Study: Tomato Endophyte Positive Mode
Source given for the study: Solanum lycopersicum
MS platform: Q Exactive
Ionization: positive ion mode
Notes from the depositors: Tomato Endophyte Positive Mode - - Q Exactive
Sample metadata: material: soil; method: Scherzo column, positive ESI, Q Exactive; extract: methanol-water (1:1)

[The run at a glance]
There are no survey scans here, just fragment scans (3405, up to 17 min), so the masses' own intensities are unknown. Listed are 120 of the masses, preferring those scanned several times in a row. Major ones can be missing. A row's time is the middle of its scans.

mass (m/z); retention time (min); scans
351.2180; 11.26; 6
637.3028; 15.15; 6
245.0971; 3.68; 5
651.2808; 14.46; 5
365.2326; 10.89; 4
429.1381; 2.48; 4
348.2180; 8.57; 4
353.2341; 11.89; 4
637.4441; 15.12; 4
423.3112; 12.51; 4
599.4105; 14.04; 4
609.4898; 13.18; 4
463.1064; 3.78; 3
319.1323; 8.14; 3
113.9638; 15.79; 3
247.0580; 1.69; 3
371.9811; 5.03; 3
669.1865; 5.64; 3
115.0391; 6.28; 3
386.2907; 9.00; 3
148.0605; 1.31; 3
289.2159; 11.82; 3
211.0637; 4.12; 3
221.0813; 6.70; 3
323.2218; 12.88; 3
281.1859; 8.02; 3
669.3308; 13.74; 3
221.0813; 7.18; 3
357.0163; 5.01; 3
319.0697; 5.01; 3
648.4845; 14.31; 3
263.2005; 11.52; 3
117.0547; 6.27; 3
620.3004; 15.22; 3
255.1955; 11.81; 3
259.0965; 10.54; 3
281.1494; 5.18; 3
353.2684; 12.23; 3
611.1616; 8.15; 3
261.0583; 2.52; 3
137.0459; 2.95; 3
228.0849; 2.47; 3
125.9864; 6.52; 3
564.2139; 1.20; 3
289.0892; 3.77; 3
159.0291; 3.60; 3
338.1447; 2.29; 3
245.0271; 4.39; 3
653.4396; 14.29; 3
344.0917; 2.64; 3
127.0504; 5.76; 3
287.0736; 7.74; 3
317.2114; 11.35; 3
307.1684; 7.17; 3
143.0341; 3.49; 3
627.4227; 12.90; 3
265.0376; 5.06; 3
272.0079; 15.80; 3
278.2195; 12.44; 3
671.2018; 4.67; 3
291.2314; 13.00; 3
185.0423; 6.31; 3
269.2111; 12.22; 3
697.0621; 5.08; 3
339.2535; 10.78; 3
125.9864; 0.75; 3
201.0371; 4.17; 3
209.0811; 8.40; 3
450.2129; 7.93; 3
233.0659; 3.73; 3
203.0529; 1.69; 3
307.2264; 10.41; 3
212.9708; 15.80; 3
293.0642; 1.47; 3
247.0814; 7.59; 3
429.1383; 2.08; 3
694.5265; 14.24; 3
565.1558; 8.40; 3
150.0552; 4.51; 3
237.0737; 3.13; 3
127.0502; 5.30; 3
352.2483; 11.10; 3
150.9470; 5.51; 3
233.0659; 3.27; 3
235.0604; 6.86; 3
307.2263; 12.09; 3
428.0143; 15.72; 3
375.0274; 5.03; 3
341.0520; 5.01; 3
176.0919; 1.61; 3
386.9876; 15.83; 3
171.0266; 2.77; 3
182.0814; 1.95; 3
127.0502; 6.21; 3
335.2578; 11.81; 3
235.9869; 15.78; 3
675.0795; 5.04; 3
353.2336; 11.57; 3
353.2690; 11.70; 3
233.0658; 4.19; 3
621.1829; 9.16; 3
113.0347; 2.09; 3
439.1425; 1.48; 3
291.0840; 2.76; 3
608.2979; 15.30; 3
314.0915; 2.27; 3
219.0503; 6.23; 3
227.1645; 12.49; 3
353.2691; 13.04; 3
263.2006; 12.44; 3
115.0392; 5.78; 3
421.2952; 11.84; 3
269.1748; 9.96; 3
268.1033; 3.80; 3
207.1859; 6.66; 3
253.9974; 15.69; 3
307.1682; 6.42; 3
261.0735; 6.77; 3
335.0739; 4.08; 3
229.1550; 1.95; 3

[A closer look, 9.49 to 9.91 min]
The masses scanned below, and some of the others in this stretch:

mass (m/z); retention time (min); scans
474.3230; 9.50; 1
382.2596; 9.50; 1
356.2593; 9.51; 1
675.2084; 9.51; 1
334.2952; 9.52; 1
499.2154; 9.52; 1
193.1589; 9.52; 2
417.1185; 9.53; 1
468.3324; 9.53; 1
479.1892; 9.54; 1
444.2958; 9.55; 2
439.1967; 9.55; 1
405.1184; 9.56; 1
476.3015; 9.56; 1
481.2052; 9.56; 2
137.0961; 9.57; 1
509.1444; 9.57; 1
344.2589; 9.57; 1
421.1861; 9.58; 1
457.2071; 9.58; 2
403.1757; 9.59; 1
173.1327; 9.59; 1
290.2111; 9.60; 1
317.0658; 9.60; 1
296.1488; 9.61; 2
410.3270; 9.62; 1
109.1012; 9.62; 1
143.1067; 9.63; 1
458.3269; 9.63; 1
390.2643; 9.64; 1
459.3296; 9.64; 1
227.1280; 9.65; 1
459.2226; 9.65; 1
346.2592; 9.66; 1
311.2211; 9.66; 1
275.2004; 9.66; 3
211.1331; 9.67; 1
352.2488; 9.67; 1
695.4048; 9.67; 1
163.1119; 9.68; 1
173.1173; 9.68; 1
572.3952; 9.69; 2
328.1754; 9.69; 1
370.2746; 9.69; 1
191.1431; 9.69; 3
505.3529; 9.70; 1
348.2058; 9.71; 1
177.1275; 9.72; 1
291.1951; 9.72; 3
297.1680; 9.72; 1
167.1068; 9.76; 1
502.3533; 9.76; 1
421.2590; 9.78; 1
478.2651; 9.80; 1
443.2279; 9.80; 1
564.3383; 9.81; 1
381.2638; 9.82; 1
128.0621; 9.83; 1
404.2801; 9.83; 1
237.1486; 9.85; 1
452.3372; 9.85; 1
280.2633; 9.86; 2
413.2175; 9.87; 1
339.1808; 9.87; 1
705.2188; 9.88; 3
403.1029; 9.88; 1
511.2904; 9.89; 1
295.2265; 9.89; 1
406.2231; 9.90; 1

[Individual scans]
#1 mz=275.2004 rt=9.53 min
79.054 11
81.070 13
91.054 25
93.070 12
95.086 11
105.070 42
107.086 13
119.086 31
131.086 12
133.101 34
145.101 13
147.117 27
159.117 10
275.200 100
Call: Ion formula C18H27O2+; adduct and structure open. (p = 1.00). Likely class: Fatty Acyls.
Peak assignments:
m/z 275.200 C18H27O2+ (precursor)
m/z 159.117 C12H15+
m/z 147.117 C11H15+
m/z 145.101 C11H13+
m/z 133.101 C10H13+
m/z 131.086 C10H11+
m/z 119.086 C9H11+
m/z 107.086 C8H11+
m/z 105.070 C8H9+
m/z 95.086 C7H11+
m/z 93.070 C7H9+
m/z 91.054 C7H7+
m/z 81.070 C6H9+
m/z 79.054 C6H7+

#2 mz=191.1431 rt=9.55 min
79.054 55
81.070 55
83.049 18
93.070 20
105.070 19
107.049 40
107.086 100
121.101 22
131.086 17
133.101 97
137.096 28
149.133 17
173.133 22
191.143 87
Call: Ion formula C13H19O+; adduct and structure open. (p = 1.00).
Peak assignments:
m/z 191.143 C13H19O+ (precursor)
m/z 173.133 C13H17+
m/z 149.133 C11H17+
m/z 137.096 C9H13O+
m/z 133.101 C10H13+
m/z 131.086 C10H11+
m/z 121.101 C9H13+
m/z 107.086 C8H11+
m/z 107.049 C7H7O+
m/z 105.070 C8H9+
m/z 93.070 C7H9+
m/z 83.049 C5H7O+
m/z 81.070 C6H9+
m/z 79.054 C6H7+

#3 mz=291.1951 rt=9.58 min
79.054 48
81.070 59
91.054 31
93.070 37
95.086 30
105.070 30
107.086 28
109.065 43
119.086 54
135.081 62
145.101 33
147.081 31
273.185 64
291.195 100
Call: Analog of 8-[3-oxo-2-[(E)-pent-2-enyl]cyclopenten-1-yl]octanoic acid (CCC=CCC1=C(CCCCCCCC(=O)O)CCC1=O); mass difference -2.0157, -H2. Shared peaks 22, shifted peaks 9. Ion C18H27O3+, neutral C18H26O3. Likely change: two fewer hydrogens (one more ring or double bond). The scaffold is a hypothesis.
Peak assignments:
m/z 291.195 C18H27O3+ (precursor)
m/z 273.185 C18H25O2+
m/z 147.081 C10H11O+
m/z 145.101 C11H13+
m/z 135.081 C9H11O+
m/z 119.086 C9H11+
m/z 109.065 C7H9O+
m/z 107.086 C8H11+
m/z 105.070 C8H9+
m/z 95.086 C7H11+
m/z 93.070 C7H9+
m/z 91.054 C7H7+
m/z 81.070 C6H9+
m/z 79.054 C6H7+

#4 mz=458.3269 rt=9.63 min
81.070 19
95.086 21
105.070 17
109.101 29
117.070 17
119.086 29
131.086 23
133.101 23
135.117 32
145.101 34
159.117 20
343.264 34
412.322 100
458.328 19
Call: Ion formula C28H44NO4+; adduct and structure open. (p = 0.94).
Peak assignments:
m/z 458.328 C28H44NO4+ (precursor)
m/z 412.322 C27H42NO2+
m/z 343.264 C23H35O2+
m/z 159.117 C12H15+
m/z 145.101 C11H13+
m/z 135.117 C10H15+
m/z 133.101 C10H13+
m/z 131.086 C10H11+
m/z 119.086 C9H11+
m/z 117.070 C9H9+
m/z 109.101 C8H13+
m/z 105.070 C8H9+
m/z 95.086 C7H11+
m/z 81.070 C6H9+

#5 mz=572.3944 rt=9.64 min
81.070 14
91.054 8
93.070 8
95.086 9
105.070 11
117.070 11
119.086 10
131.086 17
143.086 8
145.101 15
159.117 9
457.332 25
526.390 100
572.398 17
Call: Ion formula C34H54NO6+; adduct and structure open. (p = 0.93).
Peak assignments:
m/z 572.398 C34H54NO6+ (precursor)
m/z 526.390 C33H52NO4+
m/z 457.332 C29H45O4+
m/z 159.117 C12H15+
m/z 145.101 C11H13+
m/z 143.086 C11H11+
m/z 131.086 C10H11+
m/z 119.086 C9H11+
m/z 117.070 C9H9+
m/z 105.070 C8H9+
m/z 95.086 C7H11+
m/z 93.070 C7H9+
m/z 91.054 C7H7+
m/z 81.070 C6H9+

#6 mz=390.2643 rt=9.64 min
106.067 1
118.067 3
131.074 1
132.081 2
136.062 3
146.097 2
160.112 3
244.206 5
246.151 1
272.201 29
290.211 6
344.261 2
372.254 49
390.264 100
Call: C23H36NO4+; most likely C23H35NO4 as [M+H]+. No structure assigned. (p = 0.82).
Peak assignments:
m/z 390.264 C23H36NO4+ (precursor)
m/z 372.254 C23H34NO3+
m/z 290.211 C18H28NO2+
m/z 272.201 C18H26NO+
m/z 244.206 C17H26N+
m/z 160.112 C11H14N+

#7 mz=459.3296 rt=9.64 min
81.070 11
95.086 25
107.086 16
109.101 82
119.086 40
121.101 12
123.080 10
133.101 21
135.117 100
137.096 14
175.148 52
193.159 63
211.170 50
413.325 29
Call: Tentative composition C28H44NO4+. The selected precursor is its M+1 isotope peak. (p = 0.83)

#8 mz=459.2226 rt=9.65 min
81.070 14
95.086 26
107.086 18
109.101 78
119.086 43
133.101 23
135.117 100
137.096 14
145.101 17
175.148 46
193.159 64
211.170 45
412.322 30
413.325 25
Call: Tentatively CC1=CC(=O)CC(C)(C)C1CCC(C)OC1OC(COC(=O)CC(=O)O)C(O)C(O)C1O or a related isomer (C22H34O10, [M+H]+). (p = 0.52). Likely class: Fatty Acyls.
Peak assignments:
m/z 211.170 C13H23O2+
m/z 193.159 C13H21O+
m/z 175.148 C13H19+
m/z 145.101 C11H13+
m/z 137.096 C9H13O+
m/z 135.117 C10H15+
m/z 133.101 C10H13+
m/z 119.086 C9H11+
m/z 109.101 C8H13+
m/z 107.086 C8H11+
m/z 95.086 C7H11+
m/z 81.070 C6H9+
Ranked candidates for C22H34O10 [M+H]+:
CC1=CC(=O)CC(C)(C)C1CCC(C)OC1OC(COC(=O)CC(=O)O)C(O)C(O)C1O (50%)
not listed (50%)

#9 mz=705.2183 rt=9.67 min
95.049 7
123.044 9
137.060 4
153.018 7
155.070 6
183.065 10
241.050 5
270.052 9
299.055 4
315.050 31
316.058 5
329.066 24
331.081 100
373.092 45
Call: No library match. Formula candidates: C37H37O14+ 0.66. If right, neutral C37H36O14, [M+H]+. Under C37H37O14+: fragments: 373.092 C19H17O8+, 331.081 C17H15O7+, 329.066 C17H13O7+, 315.050 C16H11O7+, 241.050 C14H9O4+, 183.065 C9H11O4+, 155.070 C8H11O3+, 153.018 C7H5O4+, 123.044 C7H7O2+, 95.049 C6H7O+.

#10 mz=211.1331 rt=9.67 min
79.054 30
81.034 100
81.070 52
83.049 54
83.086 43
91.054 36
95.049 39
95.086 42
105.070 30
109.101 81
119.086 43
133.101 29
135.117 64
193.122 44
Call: Ion formula C12H19O3+; adduct and structure open. (p = 1.00).
Peak assignments:
m/z 193.122 C12H17O2+
m/z 135.117 C10H15+
m/z 133.101 C10H13+
m/z 119.086 C9H11+
m/z 109.101 C8H13+
m/z 105.070 C8H9+
m/z 95.086 C7H11+
m/z 95.049 C6H7O+
m/z 91.054 C7H7+
m/z 83.086 C6H11+
m/z 83.049 C5H7O+
m/z 81.070 C6H9+
m/z 81.034 C5H5O+
m/z 79.054 C6H7+

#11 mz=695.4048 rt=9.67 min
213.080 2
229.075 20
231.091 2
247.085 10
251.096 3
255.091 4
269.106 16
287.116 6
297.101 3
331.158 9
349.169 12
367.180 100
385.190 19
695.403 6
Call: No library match. Formula candidates: C34H65O10P2+ 0.17.

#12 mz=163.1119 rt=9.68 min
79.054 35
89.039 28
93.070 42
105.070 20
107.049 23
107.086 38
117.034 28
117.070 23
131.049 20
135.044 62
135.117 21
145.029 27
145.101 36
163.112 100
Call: Ion formula C11H15O+; adduct and structure open. (p = 1.00).
Peak assignments:
m/z 163.112 C11H15O+ (precursor)
m/z 145.101 C11H13+
m/z 135.117 C10H15+
m/z 117.070 C9H9+
m/z 107.086 C8H11+
m/z 107.049 C7H7O+
m/z 105.070 C8H9+
m/z 93.070 C7H9+
m/z 89.039 C7H5+
m/z 79.054 C6H7+

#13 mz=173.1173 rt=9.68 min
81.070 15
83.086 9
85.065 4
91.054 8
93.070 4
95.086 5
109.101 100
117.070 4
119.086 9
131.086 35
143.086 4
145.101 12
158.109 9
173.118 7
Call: Ion formula C9H17O3+; adduct and structure open. (p = 1.00).
Peak assignments:
m/z 173.118 C9H17O3+ (precursor)
m/z 119.086 C9H11+
m/z 109.101 C8H13+
m/z 95.086 C7H11+
m/z 91.054 C7H7+
m/z 83.086 C6H11+
m/z 81.070 C6H9+

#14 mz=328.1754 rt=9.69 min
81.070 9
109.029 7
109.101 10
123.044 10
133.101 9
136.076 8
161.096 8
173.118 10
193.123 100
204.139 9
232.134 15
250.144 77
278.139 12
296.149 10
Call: Ion formula C16H26NO6+; adduct and structure open. (p = 0.99).
Peak assignments:
m/z 296.149 C15H22NO5+
m/z 278.139 C15H20NO4+
m/z 250.144 C14H20NO3+
m/z 232.134 C14H18NO2+
m/z 204.139 C13H18NO+
m/z 193.123 C12H17O2+
m/z 173.118 C9H17O3+
m/z 161.096 C11H13O+
m/z 136.076 C8H10NO+
m/z 133.101 C10H13+
m/z 123.044 C7H7O2+
m/z 109.101 C8H13+
m/z 109.029 C6H5O2+
m/z 81.070 C6H9+

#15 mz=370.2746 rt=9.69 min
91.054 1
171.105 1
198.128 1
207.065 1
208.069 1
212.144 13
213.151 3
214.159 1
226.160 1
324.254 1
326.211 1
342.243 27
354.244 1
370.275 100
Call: Tentative composition C24H36NO2+. (p = 0.84).
Peak assignments:
m/z 370.275 C24H36NO2+ (precursor)
m/z 342.243 C22H32NO2+
m/z 213.151 C15H19N+•
m/z 212.144 C15H18N+

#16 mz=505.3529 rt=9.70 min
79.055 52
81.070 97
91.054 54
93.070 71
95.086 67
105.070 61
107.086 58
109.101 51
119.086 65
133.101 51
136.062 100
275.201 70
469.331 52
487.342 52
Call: Ion formula C30H49O6+; adduct and structure open. (p = 0.99).
Peak assignments:
m/z 487.342 C30H47O5+
m/z 469.331 C30H45O4+
m/z 275.201 C18H27O2+
m/z 133.101 C10H13+
m/z 119.086 C9H11+
m/z 109.101 C8H13+
m/z 107.086 C8H11+
m/z 105.070 C8H9+
m/z 95.086 C7H11+
m/z 93.070 C7H9+
m/z 91.054 C7H7+
m/z 81.070 C6H9+
m/z 79.055 C6H7+

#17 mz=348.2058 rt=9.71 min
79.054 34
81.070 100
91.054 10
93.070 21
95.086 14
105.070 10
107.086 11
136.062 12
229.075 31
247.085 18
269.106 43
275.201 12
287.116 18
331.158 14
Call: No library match. Formula: undetermined. Small ions: 136.062 C5H6N5+, 107.086 C8H11+, 105.070 C8H9+, 95.086 C7H11+, 93.070 C7H9+, 91.054 C7H7+, 81.070 C6H9+, 79.054 C6H7+.

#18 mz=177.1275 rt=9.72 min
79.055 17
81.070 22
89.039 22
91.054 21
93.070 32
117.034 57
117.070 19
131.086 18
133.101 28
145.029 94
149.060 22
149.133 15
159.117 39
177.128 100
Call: Ion formula C12H17O+; adduct and structure open. (p = 1.00).
Peak assignments:
m/z 177.128 C12H17O+ (precursor)
m/z 159.117 C12H15+
m/z 149.133 C11H17+
m/z 133.101 C10H13+
m/z 131.086 C10H11+
m/z 117.070 C9H9+
m/z 93.070 C7H9+
m/z 91.054 C7H7+
m/z 89.039 C7H5+
m/z 81.070 C6H9+
m/z 79.055 C6H7+

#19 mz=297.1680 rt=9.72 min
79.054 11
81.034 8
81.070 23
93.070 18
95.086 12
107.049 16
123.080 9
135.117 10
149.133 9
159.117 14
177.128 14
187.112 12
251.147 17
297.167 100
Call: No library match. Formula: undetermined. Small ions: 159.117 C12H15+, 149.133 C11H17+, 135.117 C10H15+, 123.080 C8H11O+, 107.049 C7H7O+, 95.086 C7H11+, 93.070 C7H9+, 81.070 C6H9+, 81.034 C5H5O+, 79.054 C6H7+.

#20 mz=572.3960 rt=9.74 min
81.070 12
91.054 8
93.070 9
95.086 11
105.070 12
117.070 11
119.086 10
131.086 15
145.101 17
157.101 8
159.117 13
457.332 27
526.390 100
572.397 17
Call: Ion formula C34H54NO6+; adduct and structure open. (p = 0.93).
Peak assignments:
m/z 572.397 C34H54NO6+ (precursor)
m/z 526.390 C33H52NO4+
m/z 457.332 C29H45O4+
m/z 159.117 C12H15+
m/z 157.101 C12H13+
m/z 145.101 C11H13+
m/z 131.086 C10H11+
m/z 119.086 C9H11+
m/z 117.070 C9H9+
m/z 105.070 C8H9+
m/z 95.086 C7H11+
m/z 93.070 C7H9+
m/z 91.054 C7H7+
m/z 81.070 C6H9+

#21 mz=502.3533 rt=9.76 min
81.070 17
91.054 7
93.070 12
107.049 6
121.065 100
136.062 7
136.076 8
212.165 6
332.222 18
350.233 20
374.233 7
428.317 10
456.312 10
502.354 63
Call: Ion formula C30H48NO5+; adduct and structure open. (p = 0.99).
Peak assignments:
m/z 502.354 C30H48NO5+ (precursor)
m/z 456.312 C28H42NO4+
m/z 428.317 C27H42NO3+
m/z 374.233 C22H32NO4+
m/z 350.233 C20H32NO4+
m/z 332.222 C20H30NO3+
m/z 212.165 C12H22NO2+
m/z 136.076 C8H10NO+
m/z 121.065 C8H9O+
m/z 107.049 C7H7O+
m/z 93.070 C7H9+
m/z 91.054 C7H7+
m/z 81.070 C6H9+

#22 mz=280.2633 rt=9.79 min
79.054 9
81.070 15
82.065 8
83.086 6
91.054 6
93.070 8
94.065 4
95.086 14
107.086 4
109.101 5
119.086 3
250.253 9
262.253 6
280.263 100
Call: Ion formula C18H34NO+; adduct and structure open. (p = 0.98).
Peak assignments:
m/z 280.263 C18H34NO+ (precursor)
m/z 262.253 C18H32N+
m/z 250.253 C17H32N+
m/z 119.086 C9H11+
m/z 109.101 C8H13+
m/z 107.086 C8H11+
m/z 95.086 C7H11+
m/z 94.065 C6H8N+
m/z 93.070 C7H9+
m/z 91.054 C7H7+
m/z 83.086 C6H11+
m/z 82.065 C5H8N+
m/z 81.070 C6H9+
m/z 79.054 C6H7+

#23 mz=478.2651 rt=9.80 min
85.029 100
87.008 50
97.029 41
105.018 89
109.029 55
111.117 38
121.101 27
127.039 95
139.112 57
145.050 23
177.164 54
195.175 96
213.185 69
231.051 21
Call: C22H40NO10+; most likely C22H36O10 as [M+NH4]+. No structure assigned. (p = 0.97).
Peak assignments:
m/z 231.051 C9H11O7+
m/z 213.185 C13H25O2+
m/z 195.175 C13H23O+
m/z 177.164 C13H21+
m/z 145.050 C6H9O4+
m/z 139.112 C9H15O+
m/z 127.039 C6H7O3+
m/z 121.101 C9H13+
m/z 111.117 C8H15+
m/z 109.029 C6H5O2+
m/z 105.018 C3H5O4+
m/z 97.029 C5H5O2+
m/z 87.008 C3H3O3+
m/z 85.029 C4H5O2+

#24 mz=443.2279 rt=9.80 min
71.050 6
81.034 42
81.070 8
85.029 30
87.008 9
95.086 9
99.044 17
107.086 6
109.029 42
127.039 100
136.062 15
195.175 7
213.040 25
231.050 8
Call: Comes out with scan 23, and the two masses fit one molecule, C22H36O10, as [M+NH4]+ there and [M+H-H2O]+ here. That would make the ion C22H35O9+.
Peak assignments:
m/z 231.050 C9H11O7+
m/z 213.040 C9H9O6+
m/z 195.175 C13H23O+
m/z 127.039 C6H7O3+
m/z 109.029 C6H5O2+
m/z 107.086 C8H11+
m/z 99.044 C5H7O2+
m/z 95.086 C7H11+
m/z 87.008 C3H3O3+
m/z 85.029 C4H5O2+
m/z 81.070 C6H9+
m/z 81.034 C5H5O+
m/z 71.050 C4H7O+

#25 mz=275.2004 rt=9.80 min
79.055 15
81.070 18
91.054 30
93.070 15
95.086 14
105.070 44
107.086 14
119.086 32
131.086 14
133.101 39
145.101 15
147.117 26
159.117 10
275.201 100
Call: Ion formula C18H27O2+; adduct and structure open. (p = 1.00). Likely class: Fatty Acyls.
Peak assignments:
m/z 275.201 C18H27O2+ (precursor)
m/z 159.117 C12H15+
m/z 147.117 C11H15+
m/z 145.101 C11H13+
m/z 133.101 C10H13+
m/z 131.086 C10H11+
m/z 119.086 C9H11+
m/z 107.086 C8H11+
m/z 105.070 C8H9+
m/z 95.086 C7H11+
m/z 93.070 C7H9+
m/z 91.054 C7H7+
m/z 81.070 C6H9+
m/z 79.055 C6H7+

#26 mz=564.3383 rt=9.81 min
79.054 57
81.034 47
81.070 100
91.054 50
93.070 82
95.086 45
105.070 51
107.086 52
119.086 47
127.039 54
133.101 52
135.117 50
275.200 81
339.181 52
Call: Tentative composition C27H50NO11+. (p = 0.59).
Peak assignments:
m/z 275.200 C18H27O2+
m/z 135.117 C10H15+
m/z 133.101 C10H13+
m/z 127.039 C6H7O3+
m/z 119.086 C9H11+
m/z 107.086 C8H11+
m/z 105.070 C8H9+
m/z 95.086 C7H11+
m/z 93.070 C7H9+
m/z 91.054 C7H7+
m/z 81.070 C6H9+
m/z 81.034 C5H5O+
m/z 79.054 C6H7+

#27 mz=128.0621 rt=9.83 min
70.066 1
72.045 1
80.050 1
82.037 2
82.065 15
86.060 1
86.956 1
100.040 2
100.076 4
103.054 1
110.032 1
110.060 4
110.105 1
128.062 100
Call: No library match. Formula: undetermined.

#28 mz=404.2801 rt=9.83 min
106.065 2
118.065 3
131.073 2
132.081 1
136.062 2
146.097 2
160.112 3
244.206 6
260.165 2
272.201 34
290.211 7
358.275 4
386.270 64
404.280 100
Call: Ion formula C24H38NO4+; adduct and structure open. (p = 0.99).
Peak assignments:
m/z 404.280 C24H38NO4+ (precursor)
m/z 386.270 C24H36NO3+
m/z 358.275 C23H36NO2+
m/z 290.211 C18H28NO2+
m/z 272.201 C18H26NO+
m/z 244.206 C17H26N+
m/z 160.112 C11H14N+
m/z 118.065 C8H8N+

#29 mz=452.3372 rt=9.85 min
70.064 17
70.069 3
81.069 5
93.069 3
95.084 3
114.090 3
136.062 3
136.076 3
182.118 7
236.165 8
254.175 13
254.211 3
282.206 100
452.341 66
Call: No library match. Formula candidates: C26H46NO5+ 0.54. Under C26H46NO5+: fragment formulas: 282.206 C16H28NO3+, 254.175 C14H24NO3+, 236.165 C14H22NO2+, 182.118 C10H16NO2+, 70.064 C4H8N+.

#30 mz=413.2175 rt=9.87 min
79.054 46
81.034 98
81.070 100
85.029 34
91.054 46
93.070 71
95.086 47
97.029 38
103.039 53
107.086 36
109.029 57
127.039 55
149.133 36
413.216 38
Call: Ion formula C21H33O8+; adduct and structure open. (p = 0.96).
Peak assignments:
m/z 413.216 C21H33O8+ (precursor)
m/z 149.133 C11H17+
m/z 127.039 C6H7O3+
m/z 109.029 C6H5O2+
m/z 107.086 C8H11+
m/z 103.039 C4H7O3+
m/z 97.029 C5H5O2+
m/z 95.086 C7H11+
m/z 93.070 C7H9+
m/z 91.054 C7H7+
m/z 85.029 C4H5O2+
m/z 81.070 C6H9+
m/z 81.034 C5H5O+
m/z 79.054 C6H7+

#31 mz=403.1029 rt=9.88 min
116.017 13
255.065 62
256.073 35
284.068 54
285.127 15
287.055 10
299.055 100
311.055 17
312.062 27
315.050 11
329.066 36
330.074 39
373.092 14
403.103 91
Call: C20H19O9+; most likely C20H18O9 as [M+H]+. No structure assigned. (p = 0.96). Likely class: Flavonoids.
Peak assignments:
m/z 403.103 C20H19O9+ (precursor)
m/z 373.092 C19H17O8+
m/z 330.074 C17H14O7+•
m/z 329.066 C17H13O7+
m/z 315.050 C16H11O7+
m/z 312.062 C17H12O6+•
m/z 311.055 C17H11O6+
m/z 299.055 C16H11O6+
m/z 287.055 C15H11O6+
m/z 284.068 C16H12O5+•
m/z 256.073 C15H12O4+•
m/z 255.065 C15H11O4+

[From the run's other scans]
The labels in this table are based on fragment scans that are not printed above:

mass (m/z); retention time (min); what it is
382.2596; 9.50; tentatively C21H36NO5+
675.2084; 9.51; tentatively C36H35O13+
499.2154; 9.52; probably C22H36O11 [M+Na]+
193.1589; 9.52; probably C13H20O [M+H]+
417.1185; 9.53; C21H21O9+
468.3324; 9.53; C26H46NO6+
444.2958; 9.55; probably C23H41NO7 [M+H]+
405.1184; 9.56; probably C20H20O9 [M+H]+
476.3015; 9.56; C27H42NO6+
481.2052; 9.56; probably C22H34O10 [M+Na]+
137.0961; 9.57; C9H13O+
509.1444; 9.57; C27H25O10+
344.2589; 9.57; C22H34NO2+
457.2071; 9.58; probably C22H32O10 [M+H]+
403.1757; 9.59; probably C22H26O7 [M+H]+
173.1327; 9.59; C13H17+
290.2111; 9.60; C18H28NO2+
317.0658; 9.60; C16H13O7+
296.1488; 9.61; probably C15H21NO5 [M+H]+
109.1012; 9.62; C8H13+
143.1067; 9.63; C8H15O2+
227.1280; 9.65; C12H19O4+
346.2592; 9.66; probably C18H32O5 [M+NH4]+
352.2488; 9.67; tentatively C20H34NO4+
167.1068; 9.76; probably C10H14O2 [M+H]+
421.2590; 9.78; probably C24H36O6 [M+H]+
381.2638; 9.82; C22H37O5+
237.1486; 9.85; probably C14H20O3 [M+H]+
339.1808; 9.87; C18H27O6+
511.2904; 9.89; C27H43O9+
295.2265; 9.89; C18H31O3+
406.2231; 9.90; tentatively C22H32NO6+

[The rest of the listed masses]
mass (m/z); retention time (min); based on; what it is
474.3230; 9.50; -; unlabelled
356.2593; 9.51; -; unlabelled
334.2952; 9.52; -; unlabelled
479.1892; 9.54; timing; probably [M+Na]+ of the molecule that gives 457.2071 (C22H32O10)
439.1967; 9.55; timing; probably [M+H-H2O]+ of the molecule that gives 457.2071 (C22H32O10)
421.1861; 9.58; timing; probably [M+H-2H2O]+ of the molecule that gives 457.2071 (C22H32O10)
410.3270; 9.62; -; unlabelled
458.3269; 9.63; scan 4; C28H44NO4+
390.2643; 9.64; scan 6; probably C23H35NO4 [M+H]+
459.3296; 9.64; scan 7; perhaps an isotope peak of C28H44NO4+
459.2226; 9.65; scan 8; tentatively CC1=CC(=O)CC(C)(C)C1CCC(C)OC1OC(COC(=O)CC(=O)O)C(O)C(O)C1O or an isomer, C22H34O10 [M+H]+
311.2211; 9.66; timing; probably [M+H-H2O]+ of the molecule that gives 346.2592 (C18H32O5)
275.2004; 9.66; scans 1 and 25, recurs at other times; C18H27O2+ (perhaps background, or a peak's tail)
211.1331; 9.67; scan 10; C12H19O3+
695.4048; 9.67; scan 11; unlabelled
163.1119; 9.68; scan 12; C11H15O+
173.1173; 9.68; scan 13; C9H17O3+
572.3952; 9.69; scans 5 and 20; C34H54NO6+
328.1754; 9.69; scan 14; C16H26NO6+
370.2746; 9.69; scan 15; tentatively C24H36NO2+
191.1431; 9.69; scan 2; C13H19O+
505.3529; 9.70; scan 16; C30H49O6+
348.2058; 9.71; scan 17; unlabelled
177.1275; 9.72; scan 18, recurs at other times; C12H17O+ (perhaps background, or a peak's tail)
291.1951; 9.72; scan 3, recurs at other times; C18H27O3+ (perhaps background, or a peak's tail)
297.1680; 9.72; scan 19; unlabelled
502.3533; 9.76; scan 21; C30H48NO5+
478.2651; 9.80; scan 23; probably C22H36O10 [M+NH4]+
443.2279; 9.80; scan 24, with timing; probably [M+H-H2O]+ of the molecule that gives 478.2651 (C22H36O10)
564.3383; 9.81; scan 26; tentatively C27H50NO11+
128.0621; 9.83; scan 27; unlabelled
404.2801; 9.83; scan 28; C24H38NO4+
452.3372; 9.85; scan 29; unlabelled
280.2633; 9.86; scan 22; C18H34NO+
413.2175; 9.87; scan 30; C21H33O8+
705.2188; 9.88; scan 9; unlabelled
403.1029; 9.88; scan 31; probably C20H18O9 [M+H]+

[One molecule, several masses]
- At 9.58 min, 4 masses probably come from one molecule, C22H32O10: 457.2071 [M+H]+, 479.1892 [M+Na]+, 439.1967 [M+H-H2O]+ and 421.1861 [M+H-2H2O]+.
- At 9.66 min, 2 masses probably come from one molecule, C18H32O5: 346.2592 [M+NH4]+ and 311.2211 [M+H-H2O]+.
- At 9.80 min, 2 masses probably come from one molecule, C22H36O10: 478.2651 [M+NH4]+ and 443.2279 [M+H-H2O]+.